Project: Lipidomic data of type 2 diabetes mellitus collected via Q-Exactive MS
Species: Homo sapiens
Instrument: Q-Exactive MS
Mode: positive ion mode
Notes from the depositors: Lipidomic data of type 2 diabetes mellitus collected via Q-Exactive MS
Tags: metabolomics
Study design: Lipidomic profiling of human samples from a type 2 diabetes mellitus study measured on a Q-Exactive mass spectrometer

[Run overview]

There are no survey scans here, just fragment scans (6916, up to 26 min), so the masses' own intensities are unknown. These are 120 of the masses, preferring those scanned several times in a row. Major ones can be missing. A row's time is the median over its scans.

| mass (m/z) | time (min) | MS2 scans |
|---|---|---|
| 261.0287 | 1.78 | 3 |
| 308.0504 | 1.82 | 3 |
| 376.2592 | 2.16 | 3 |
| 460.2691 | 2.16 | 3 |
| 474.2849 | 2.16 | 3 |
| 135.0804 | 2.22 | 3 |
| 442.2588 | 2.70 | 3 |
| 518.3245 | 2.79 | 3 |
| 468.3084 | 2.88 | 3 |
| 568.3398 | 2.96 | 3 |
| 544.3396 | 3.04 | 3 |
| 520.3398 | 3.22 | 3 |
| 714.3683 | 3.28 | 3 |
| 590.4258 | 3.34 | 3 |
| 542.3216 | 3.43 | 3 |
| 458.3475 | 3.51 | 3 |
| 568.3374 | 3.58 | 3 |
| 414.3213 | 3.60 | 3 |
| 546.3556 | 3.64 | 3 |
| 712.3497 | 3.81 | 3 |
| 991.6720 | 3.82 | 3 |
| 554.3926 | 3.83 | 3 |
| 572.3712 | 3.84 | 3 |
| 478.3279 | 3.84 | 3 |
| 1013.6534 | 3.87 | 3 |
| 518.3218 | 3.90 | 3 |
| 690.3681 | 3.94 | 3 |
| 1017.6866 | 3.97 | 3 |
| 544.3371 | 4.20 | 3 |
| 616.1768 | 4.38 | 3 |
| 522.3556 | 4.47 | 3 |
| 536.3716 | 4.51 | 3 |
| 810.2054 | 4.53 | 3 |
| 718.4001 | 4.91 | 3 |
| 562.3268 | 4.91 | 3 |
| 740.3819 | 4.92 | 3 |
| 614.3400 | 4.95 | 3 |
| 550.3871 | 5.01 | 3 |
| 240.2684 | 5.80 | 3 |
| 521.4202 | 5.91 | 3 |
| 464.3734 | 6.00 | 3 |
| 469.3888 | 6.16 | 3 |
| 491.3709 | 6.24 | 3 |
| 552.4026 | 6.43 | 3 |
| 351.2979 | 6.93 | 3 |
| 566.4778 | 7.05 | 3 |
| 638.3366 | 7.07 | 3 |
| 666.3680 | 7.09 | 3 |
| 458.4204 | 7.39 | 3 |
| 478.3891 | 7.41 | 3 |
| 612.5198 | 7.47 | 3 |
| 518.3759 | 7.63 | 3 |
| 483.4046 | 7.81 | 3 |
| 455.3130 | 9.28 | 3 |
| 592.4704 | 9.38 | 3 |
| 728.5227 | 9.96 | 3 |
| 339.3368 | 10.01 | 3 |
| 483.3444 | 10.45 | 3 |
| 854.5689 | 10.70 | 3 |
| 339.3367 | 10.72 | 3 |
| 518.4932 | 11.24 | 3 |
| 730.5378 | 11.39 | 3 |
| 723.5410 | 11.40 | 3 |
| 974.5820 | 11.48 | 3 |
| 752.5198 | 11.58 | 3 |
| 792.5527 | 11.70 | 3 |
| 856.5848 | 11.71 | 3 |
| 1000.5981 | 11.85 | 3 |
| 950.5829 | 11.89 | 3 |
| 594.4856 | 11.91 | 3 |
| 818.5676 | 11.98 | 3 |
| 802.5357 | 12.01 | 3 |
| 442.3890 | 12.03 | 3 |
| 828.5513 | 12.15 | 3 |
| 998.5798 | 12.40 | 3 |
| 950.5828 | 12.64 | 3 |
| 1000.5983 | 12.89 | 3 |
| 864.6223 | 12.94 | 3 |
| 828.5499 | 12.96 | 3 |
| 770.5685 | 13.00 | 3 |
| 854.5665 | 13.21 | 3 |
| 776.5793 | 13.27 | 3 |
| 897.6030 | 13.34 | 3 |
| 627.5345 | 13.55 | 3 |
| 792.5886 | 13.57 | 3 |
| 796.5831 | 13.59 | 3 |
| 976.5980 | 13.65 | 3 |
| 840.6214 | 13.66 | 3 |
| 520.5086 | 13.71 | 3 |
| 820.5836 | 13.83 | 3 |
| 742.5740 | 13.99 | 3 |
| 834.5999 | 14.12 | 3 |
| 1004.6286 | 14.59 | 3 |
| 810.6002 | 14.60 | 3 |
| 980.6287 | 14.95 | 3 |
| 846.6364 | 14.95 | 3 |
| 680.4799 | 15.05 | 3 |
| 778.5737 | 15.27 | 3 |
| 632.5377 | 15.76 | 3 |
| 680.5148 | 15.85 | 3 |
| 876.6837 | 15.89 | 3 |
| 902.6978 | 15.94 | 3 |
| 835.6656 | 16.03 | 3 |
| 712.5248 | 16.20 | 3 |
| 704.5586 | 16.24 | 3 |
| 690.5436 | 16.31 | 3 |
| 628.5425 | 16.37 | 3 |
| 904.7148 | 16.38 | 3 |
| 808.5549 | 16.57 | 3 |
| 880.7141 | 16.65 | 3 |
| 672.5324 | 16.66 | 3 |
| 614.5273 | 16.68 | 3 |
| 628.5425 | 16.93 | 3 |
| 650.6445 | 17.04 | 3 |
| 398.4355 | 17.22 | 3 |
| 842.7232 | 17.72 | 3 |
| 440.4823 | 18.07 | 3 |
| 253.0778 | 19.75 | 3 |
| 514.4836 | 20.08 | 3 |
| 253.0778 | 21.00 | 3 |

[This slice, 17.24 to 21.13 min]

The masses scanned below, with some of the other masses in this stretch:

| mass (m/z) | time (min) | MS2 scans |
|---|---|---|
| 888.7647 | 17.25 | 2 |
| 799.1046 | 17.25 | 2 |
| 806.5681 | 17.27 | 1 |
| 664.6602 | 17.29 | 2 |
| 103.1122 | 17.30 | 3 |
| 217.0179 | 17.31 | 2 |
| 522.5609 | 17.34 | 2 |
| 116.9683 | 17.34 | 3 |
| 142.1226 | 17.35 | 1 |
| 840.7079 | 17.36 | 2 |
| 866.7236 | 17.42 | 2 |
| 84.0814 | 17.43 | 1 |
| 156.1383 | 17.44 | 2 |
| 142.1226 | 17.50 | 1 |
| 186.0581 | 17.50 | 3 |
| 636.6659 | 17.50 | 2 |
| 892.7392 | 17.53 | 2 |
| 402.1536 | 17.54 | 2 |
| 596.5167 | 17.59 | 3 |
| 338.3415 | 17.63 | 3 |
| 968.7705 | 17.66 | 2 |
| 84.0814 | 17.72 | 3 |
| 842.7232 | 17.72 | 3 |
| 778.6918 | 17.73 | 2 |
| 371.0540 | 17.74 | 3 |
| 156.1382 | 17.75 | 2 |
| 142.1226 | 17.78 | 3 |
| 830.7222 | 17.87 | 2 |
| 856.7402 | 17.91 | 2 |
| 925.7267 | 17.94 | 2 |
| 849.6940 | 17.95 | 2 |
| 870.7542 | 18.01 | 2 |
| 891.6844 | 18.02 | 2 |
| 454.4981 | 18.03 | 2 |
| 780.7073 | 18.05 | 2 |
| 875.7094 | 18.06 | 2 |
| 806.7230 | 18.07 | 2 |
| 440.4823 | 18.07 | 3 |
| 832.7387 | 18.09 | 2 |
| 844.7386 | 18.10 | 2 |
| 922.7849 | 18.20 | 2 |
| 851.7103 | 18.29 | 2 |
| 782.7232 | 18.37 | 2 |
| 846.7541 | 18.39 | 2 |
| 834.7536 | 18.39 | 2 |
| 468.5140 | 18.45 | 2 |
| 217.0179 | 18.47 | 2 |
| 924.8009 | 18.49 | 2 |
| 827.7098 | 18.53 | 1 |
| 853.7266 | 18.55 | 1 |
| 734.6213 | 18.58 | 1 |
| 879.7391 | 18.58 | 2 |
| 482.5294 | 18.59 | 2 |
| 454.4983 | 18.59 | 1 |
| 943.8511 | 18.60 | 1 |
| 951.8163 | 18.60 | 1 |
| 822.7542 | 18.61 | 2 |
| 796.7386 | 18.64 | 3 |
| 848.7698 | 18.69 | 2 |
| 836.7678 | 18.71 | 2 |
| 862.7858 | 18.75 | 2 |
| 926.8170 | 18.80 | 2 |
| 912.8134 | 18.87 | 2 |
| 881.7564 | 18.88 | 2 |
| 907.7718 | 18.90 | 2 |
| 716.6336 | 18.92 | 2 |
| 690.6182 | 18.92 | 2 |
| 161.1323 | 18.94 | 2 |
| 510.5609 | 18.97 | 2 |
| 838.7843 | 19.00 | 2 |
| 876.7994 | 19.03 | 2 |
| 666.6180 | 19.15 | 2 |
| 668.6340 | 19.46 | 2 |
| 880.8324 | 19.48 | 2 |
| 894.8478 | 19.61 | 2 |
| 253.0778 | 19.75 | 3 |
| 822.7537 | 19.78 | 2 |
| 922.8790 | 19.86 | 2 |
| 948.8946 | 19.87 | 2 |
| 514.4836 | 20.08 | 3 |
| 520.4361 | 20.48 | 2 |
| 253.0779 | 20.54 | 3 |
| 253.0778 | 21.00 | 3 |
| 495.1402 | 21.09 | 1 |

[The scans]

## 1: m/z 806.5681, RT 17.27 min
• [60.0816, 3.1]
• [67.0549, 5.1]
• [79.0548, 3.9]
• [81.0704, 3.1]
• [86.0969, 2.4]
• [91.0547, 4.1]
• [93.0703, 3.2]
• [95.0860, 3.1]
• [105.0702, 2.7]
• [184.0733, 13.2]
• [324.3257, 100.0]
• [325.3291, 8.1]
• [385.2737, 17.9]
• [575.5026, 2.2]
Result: Assigned product ions: 184.0733 C5H15NO4P+, 91.0547 C7H7+, 67.0549 C5H7+. The ion is C46H81NO8P+.

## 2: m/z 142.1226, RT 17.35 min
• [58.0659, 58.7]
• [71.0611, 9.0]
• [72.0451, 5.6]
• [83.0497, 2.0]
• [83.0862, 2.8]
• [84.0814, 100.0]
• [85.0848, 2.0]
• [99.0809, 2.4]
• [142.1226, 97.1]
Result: Assigned product ions: 84.0814 C5H10N+, 72.0451 C3H6NO+, 58.0659 C3H8N+. Likely formula C8H15NO ([M+H]+, ion C8H16NO+). (p = 0.72)

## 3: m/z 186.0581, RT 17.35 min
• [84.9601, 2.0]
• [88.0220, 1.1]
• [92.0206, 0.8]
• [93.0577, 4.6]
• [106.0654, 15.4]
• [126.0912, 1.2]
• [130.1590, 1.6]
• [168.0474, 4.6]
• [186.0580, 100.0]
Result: Neutral losses: H2O to 168.0474. Fragments: 168.0474 C8H10NOS+, 126.0912 C7H12NO+, 106.0654 C7H8N+, 88.0220 C3H6NS+. Tentative composition C8H12NO2S+. (p = 0.62)

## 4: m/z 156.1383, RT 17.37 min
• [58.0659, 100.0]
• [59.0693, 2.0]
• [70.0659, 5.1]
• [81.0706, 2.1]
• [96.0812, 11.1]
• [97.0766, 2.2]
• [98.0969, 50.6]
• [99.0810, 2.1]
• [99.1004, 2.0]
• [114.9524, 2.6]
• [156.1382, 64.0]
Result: Assigned ions: 98.0969 C6H12N+, 58.0659 C3H8N+. Tentatively Triacetonamine, CC1(C)CC(=O)CC(C)(C)N1 (C9H17NO, [M+H]+). (p = 0.66).
Candidates for C9H17NO [M+H]+, with the chance of each:
  Triacetonamine, CC1(C)CC(=O)CC(C)(C)N1, p=0.66
  something else, p=0.34

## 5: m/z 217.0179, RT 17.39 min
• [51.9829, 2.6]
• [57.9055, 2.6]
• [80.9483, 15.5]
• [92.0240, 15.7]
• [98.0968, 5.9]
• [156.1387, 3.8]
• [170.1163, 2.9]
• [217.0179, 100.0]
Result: Reads as inorganic or metal-containing ion. A better scan would help confirm this. (p = 0.78)

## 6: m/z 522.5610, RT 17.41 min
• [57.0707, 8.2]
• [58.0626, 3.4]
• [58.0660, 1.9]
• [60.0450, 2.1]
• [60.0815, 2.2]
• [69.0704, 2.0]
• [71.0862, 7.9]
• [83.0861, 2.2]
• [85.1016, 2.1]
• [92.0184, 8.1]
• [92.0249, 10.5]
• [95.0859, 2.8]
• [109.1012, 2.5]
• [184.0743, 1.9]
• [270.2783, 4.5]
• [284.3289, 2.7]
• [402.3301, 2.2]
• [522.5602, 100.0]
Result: Likely formula C35H71NO ([M+H]+, ion C35H72NO+). A better scan would help confirm this. (p = 0.83)

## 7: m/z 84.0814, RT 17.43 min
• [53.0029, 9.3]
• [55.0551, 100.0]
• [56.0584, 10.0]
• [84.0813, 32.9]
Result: Tentative composition C5H10N+. (p = 0.85)

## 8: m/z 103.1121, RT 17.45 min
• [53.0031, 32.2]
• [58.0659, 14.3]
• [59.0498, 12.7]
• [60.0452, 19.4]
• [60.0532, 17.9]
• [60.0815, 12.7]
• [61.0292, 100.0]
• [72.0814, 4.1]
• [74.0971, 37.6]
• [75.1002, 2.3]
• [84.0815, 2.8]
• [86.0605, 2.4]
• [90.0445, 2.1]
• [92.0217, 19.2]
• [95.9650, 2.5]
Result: Small ions: 74.0971 C4H12N+, 60.0815 C3H10N+, 59.0498 C3H7O+.

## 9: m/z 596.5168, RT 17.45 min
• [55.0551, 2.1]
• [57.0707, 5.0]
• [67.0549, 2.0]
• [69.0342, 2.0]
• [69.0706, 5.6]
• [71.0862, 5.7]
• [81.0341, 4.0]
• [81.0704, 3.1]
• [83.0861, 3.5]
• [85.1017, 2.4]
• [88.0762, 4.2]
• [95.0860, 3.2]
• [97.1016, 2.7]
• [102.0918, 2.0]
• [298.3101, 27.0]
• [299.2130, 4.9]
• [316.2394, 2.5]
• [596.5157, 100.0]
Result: Small ions: 88.0762 C4H10NO+, 83.0861 C6H11+, 81.0341 C5H5O+, 71.0862 C5H11+, 69.0706 C5H9+.

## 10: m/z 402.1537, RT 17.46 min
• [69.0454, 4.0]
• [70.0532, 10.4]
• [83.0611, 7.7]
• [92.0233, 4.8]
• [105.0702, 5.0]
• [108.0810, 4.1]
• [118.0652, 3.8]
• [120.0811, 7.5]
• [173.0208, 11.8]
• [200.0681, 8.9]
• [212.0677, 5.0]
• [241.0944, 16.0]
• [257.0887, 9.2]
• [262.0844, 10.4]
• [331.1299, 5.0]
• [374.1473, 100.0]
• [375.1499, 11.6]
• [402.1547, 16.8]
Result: Small ions: 120.0811 C8H10N+, 83.0611 C4H7N2+.

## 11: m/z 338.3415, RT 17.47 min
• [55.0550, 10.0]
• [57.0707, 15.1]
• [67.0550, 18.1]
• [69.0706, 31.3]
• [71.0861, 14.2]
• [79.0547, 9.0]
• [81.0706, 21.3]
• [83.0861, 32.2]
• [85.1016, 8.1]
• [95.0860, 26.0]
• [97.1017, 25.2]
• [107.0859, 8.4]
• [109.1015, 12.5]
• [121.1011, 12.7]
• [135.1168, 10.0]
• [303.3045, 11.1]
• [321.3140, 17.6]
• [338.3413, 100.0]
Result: Neutral losses: H2O + NH3 to 303.3045. Peaks explained: 97.1017 C7H13+, 95.0860 C7H11+, 83.0861 C6H11+, 69.0706 C5H9+. Likely formula C22H43NO ([M+H]+, ion C22H44NO+). (p = 0.92)

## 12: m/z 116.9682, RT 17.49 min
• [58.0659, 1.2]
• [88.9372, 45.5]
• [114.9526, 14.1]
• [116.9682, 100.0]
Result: Reads as inorganic or metal-containing ion. (p = 0.80)

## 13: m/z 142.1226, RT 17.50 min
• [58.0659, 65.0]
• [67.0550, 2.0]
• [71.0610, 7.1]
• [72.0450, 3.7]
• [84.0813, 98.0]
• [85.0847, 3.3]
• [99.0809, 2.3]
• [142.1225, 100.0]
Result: Assigned ions: 84.0813 C5H10N+, 58.0659 C3H8N+. Likely formula C8H15NO ([M+H]+, ion C8H16NO+). (p = 0.72)

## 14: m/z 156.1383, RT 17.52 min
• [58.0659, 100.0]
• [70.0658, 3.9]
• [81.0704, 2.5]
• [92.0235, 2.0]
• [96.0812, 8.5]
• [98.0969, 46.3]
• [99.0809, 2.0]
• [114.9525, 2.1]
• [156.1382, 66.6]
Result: Assigned product ions: 98.0969 C6H12N+, 96.0812 C6H10N+, 58.0659 C3H8N+. Tentatively Triacetonamine, CC1(C)CC(=O)CC(C)(C)N1 (C9H17NO, [M+H]+). (p = 0.66).
Candidates for C9H17NO [M+H]+, with the chance of each:
  Triacetonamine, CC1(C)CC(=O)CC(C)(C)N1, p=0.66
  something else, p=0.34

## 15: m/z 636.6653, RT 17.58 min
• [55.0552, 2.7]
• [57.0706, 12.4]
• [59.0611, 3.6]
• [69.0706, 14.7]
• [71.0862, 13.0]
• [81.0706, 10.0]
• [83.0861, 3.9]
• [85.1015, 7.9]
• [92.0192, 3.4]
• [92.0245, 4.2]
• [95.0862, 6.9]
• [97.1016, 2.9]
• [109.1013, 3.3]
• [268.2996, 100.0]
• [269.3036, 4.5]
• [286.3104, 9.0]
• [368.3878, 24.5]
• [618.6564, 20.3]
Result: Neutral losses: H2O to 618.6564. The ion is C42H86NO2+.

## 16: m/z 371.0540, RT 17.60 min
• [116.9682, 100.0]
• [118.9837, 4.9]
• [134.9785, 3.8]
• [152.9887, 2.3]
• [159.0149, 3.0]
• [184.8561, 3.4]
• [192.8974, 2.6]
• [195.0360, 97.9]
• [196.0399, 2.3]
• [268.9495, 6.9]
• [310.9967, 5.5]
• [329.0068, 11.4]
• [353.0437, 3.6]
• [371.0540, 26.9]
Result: Reads as metal adduct ion. (p = 0.78)

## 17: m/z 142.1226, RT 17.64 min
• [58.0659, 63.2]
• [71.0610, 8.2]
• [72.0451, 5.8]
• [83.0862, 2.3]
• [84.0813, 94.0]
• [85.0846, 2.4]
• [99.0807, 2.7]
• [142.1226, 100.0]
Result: Fragments: 84.0813 C5H10N+, 72.0451 C3H6NO+, 58.0659 C3H8N+. Likely formula C8H15NO ([M+H]+, ion C8H16NO+). (p = 0.72)

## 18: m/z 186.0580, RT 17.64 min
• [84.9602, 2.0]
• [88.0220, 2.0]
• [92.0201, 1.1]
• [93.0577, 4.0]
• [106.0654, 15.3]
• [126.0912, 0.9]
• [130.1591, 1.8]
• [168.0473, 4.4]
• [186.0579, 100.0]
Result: Neutral losses: H2O to 168.0473. Fragments: 168.0473 C8H10NOS+, 106.0654 C7H8N+, 88.0220 C3H6NS+. Tentative composition C8H12NO2S+. (p = 0.62)

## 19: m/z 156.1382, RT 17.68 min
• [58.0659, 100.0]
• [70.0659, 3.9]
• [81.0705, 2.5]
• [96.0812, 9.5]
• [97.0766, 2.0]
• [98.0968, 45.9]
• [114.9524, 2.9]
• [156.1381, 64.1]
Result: Fragment formulas: 98.0968 C6H12N+, 96.0812 C6H10N+, 58.0659 C3H8N+. Tentatively Triacetonamine, CC1(C)CC(=O)CC(C)(C)N1 (C9H17NO, [M+H]+). (p = 0.66).
Candidates for C9H17NO [M+H]+, with the chance of each:
  Triacetonamine, CC1(C)CC(=O)CC(C)(C)N1, p=0.66
  something else, p=0.34

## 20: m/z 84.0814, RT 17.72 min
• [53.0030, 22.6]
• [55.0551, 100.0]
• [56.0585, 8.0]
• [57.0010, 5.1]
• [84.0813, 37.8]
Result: Tentative composition C5H10N+. (p = 0.85)

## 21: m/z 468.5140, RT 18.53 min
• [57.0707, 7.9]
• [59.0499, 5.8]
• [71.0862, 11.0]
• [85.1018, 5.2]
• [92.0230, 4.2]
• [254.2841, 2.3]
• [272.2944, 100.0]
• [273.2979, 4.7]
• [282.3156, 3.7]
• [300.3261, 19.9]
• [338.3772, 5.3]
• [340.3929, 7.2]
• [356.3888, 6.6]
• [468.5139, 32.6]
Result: Fragments: 356.3888 C23H50NO+, 300.3261 C19H42NO+, 85.1018 C6H13+, 71.0862 C5H11+, 59.0499 C3H7O+, 57.0707 C4H9+. Likely formula C31H66NO ([M]+, ion C31H66NO+).

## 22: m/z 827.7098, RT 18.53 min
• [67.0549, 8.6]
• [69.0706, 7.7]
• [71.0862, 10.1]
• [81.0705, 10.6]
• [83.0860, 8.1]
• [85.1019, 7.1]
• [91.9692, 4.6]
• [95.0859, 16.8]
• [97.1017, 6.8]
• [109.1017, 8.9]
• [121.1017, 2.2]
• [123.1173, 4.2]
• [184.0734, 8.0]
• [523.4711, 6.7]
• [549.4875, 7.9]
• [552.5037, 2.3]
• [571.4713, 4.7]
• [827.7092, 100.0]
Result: Small ions: 109.1017 C8H13+, 95.0859 C7H11+, 81.0705 C6H9+, 71.0862 C5H11+, 67.0549 C5H7+.

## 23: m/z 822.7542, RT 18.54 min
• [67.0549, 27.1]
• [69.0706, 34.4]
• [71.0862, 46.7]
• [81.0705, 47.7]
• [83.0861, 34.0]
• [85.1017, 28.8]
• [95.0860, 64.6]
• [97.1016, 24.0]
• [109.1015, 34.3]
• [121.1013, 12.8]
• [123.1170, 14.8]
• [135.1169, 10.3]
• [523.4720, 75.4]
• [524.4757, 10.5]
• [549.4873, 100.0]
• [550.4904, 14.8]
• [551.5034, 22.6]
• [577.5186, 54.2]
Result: Assigned product ions: 523.4720 C33H63O4+, 95.0860 C7H11+. Level 3: TG 48:1 | C51H96O6 | [M+NH4]+. Only the total of carbons and double bonds is known.

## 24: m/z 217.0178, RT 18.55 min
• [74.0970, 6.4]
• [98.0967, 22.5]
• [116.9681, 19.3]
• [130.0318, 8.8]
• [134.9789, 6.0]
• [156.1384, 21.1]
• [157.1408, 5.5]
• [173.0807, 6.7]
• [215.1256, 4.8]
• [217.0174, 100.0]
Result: Reads as inorganic or metal-containing ion. A better scan would help confirm this. (p = 0.78)

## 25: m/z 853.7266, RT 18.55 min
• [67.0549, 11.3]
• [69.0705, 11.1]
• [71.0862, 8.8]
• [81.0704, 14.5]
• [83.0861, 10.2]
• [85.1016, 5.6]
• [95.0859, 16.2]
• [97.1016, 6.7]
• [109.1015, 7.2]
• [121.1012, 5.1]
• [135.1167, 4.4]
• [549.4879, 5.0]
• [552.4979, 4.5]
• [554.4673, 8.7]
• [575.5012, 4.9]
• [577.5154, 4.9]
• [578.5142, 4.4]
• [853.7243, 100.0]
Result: Fragment formulas: 95.0859 C7H11+, 81.0704 C6H9+, 69.0705 C5H9+, 67.0549 C5H7+. Likely formula C53H98O6 ([M+Na]+, ion C53H98NaO6+). (p = 0.70)

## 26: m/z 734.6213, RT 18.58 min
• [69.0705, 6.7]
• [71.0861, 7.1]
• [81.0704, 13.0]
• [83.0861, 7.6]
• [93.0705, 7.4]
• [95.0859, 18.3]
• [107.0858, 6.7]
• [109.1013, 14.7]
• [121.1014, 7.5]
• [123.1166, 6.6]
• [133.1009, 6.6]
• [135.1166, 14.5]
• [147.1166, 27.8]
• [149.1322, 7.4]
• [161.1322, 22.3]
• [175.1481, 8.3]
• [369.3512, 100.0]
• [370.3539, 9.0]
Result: Small ions: 121.1014 C9H13+, 109.1013 C8H13+, 95.0859 C7H11+, 83.0861 C6H11+, 81.0704 C6H9+.

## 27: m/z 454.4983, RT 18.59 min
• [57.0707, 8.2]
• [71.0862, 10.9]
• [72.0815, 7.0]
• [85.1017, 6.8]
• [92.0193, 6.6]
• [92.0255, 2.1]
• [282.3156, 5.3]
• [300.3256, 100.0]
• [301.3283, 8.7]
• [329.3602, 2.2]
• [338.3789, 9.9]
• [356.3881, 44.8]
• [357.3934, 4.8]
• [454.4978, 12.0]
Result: Assigned product ions: 338.3789 C23H48N+, 71.0862 C5H11+. The ion is C30H64NO+.

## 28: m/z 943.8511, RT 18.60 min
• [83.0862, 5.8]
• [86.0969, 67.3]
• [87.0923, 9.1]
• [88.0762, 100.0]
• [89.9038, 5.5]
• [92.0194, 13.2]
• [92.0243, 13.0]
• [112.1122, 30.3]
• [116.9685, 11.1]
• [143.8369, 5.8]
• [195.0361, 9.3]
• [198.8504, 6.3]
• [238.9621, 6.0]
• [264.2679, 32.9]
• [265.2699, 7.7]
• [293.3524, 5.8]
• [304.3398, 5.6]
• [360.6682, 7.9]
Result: Small ions: 112.1122 C7H14N+, 92.0243 C4H2N3+, 88.0762 C4H10NO+, 87.0923 C4H11N2+, 86.0969 C5H12N+. Often a marker: 86.0969 (leucine or isoleucine immonium); isomers are possible.

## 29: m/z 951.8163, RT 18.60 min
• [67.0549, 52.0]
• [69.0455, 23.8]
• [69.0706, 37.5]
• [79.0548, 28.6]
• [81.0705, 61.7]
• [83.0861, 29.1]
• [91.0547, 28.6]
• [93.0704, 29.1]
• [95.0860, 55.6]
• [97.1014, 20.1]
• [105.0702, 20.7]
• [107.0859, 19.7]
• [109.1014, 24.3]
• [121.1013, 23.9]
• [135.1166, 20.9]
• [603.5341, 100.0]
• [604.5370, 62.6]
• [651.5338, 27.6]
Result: The ion is C61H108NO6+. The selected precursor is its M+1 isotope peak. (p = 0.91)

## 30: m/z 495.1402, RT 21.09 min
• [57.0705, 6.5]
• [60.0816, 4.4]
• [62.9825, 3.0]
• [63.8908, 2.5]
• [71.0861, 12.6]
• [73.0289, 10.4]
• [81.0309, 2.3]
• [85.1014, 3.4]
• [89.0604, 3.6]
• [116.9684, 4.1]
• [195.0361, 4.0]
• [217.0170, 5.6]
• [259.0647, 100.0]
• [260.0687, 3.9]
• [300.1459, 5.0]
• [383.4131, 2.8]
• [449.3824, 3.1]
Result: Small ions: 73.0289 C3H5O2+, 71.0861 C5H11+, 57.0705 C4H9+.

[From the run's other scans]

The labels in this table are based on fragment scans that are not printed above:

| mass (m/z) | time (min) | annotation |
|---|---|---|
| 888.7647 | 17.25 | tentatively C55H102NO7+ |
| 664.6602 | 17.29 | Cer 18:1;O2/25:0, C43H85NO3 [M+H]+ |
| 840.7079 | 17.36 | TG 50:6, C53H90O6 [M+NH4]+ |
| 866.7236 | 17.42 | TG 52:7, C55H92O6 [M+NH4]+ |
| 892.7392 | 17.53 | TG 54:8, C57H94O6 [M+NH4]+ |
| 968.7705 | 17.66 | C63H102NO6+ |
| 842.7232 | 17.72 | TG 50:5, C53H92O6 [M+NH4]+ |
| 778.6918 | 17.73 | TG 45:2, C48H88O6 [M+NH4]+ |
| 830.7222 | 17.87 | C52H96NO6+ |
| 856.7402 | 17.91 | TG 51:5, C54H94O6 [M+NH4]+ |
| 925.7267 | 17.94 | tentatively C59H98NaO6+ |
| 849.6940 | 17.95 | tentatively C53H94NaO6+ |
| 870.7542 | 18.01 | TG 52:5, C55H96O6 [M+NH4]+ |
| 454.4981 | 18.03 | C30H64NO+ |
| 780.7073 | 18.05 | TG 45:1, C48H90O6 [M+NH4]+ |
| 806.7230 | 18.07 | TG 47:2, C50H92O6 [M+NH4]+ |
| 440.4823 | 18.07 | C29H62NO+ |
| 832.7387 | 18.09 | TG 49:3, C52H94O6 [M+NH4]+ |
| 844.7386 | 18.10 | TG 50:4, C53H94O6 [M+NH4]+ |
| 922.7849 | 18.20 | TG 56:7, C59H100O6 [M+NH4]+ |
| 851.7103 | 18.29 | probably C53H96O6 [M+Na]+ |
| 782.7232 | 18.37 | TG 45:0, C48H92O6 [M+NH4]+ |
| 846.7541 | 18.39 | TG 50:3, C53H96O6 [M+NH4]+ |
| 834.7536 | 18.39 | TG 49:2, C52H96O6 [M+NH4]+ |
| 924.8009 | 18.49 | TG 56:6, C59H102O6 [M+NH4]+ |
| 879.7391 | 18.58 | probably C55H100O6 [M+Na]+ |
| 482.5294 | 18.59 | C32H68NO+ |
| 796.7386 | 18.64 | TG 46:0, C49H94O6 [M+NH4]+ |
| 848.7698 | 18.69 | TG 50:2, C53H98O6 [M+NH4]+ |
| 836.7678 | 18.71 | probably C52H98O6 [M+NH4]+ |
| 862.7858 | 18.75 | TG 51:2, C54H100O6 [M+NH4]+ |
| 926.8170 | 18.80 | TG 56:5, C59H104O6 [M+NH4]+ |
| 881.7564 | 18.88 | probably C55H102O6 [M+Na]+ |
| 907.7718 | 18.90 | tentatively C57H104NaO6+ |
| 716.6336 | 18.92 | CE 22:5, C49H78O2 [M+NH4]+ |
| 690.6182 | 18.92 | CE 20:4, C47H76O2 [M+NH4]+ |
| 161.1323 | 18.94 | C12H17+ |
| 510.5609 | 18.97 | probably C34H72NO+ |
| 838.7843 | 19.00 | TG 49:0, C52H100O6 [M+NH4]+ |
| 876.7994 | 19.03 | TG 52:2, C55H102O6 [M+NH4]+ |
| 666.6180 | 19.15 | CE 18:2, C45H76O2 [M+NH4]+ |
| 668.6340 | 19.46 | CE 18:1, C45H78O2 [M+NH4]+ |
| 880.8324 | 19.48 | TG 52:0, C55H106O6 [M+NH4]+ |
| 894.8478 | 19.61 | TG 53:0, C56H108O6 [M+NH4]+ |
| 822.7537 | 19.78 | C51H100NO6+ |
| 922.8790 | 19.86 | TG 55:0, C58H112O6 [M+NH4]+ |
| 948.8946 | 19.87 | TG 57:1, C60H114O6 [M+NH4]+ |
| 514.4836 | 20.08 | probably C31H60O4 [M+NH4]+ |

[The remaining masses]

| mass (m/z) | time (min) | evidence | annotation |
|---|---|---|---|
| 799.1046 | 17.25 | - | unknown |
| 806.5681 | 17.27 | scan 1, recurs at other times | probably C46H81NO8P+ (perhaps background, or a peak's tail) |
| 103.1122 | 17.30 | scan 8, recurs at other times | unknown (perhaps background, or a peak's tail) |
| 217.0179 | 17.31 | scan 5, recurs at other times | probably an inorganic or metal-containing ion (perhaps background, or a peak's tail) |
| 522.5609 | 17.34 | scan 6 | probably C35H71NO [M+H]+ |
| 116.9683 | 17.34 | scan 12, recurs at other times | probably an inorganic or metal-containing ion (perhaps background, or a peak's tail) |
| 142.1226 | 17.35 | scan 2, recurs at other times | probably C8H15NO [M+H]+ (perhaps background, or a peak's tail) |
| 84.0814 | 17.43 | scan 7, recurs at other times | tentatively C5H10N+ (perhaps background, or a peak's tail) |
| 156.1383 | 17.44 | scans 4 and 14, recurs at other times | tentatively Triacetonamine, C9H17NO [M+H]+, usually a lab contaminant (perhaps background, or a peak's tail) |
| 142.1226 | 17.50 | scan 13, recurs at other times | probably C8H15NO [M+H]+ (perhaps background, or a peak's tail) |
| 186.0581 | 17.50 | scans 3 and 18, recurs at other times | tentatively C8H12NO2S+ (perhaps background, or a peak's tail) |
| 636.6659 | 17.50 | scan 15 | probably C42H86NO2+ |
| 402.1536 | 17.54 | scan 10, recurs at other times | unknown (perhaps background, or a peak's tail) |
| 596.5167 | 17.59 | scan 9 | unknown |
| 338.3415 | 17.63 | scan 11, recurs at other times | probably C22H43NO [M+H]+ (perhaps background, or a peak's tail) |
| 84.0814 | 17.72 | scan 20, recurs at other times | tentatively C5H10N+ (perhaps background, or a peak's tail) |
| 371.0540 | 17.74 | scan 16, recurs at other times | probably a metal adduct ion (perhaps background, or a peak's tail) |
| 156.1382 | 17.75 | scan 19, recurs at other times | tentatively Triacetonamine, C9H17NO [M+H]+, usually a lab contaminant (perhaps background, or a peak's tail) |
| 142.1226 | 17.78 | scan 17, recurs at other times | probably C8H15NO [M+H]+ (perhaps background, or a peak's tail) |
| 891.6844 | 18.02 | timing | probably [M+K]+ of the molecule that gives 870.7542 (TG 52:5) |
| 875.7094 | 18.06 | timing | probably [M+Na]+ of the molecule that gives 870.7542 (TG 52:5) |
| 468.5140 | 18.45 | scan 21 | probably C31H66NO [M]+ |
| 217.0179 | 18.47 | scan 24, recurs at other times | probably an inorganic or metal-containing ion (perhaps background, or a peak's tail) |
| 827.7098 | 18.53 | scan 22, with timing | probably [M+Na]+ of the molecule that gives 822.7542 (TG 48:1) |
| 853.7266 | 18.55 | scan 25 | probably C53H98O6 [M+Na]+ |
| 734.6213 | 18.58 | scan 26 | unknown |
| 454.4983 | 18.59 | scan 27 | probably C30H64NO+ |
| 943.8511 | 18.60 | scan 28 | unknown |
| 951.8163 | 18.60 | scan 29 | perhaps an isotope peak of C61H108NO6+ |
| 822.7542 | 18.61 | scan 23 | TG 48:1, C51H96O6 [M+NH4]+ |
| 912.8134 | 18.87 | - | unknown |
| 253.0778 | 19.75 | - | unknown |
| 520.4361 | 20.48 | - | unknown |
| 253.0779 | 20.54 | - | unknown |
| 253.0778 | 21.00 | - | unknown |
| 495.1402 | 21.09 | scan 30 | unknown |

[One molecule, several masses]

- At 18.01 min, 3 masses probably come from one molecule, TG 52:5 (C55H96O6): 870.7542 [M+NH4]+, 875.7094 [M+Na]+ and 891.6844 [M+K]+.
- At 18.61 min, 2 masses probably come from one molecule, TG 48:1 (C51H96O6): 822.7542 [M+NH4]+ and 827.7098 [M+Na]+.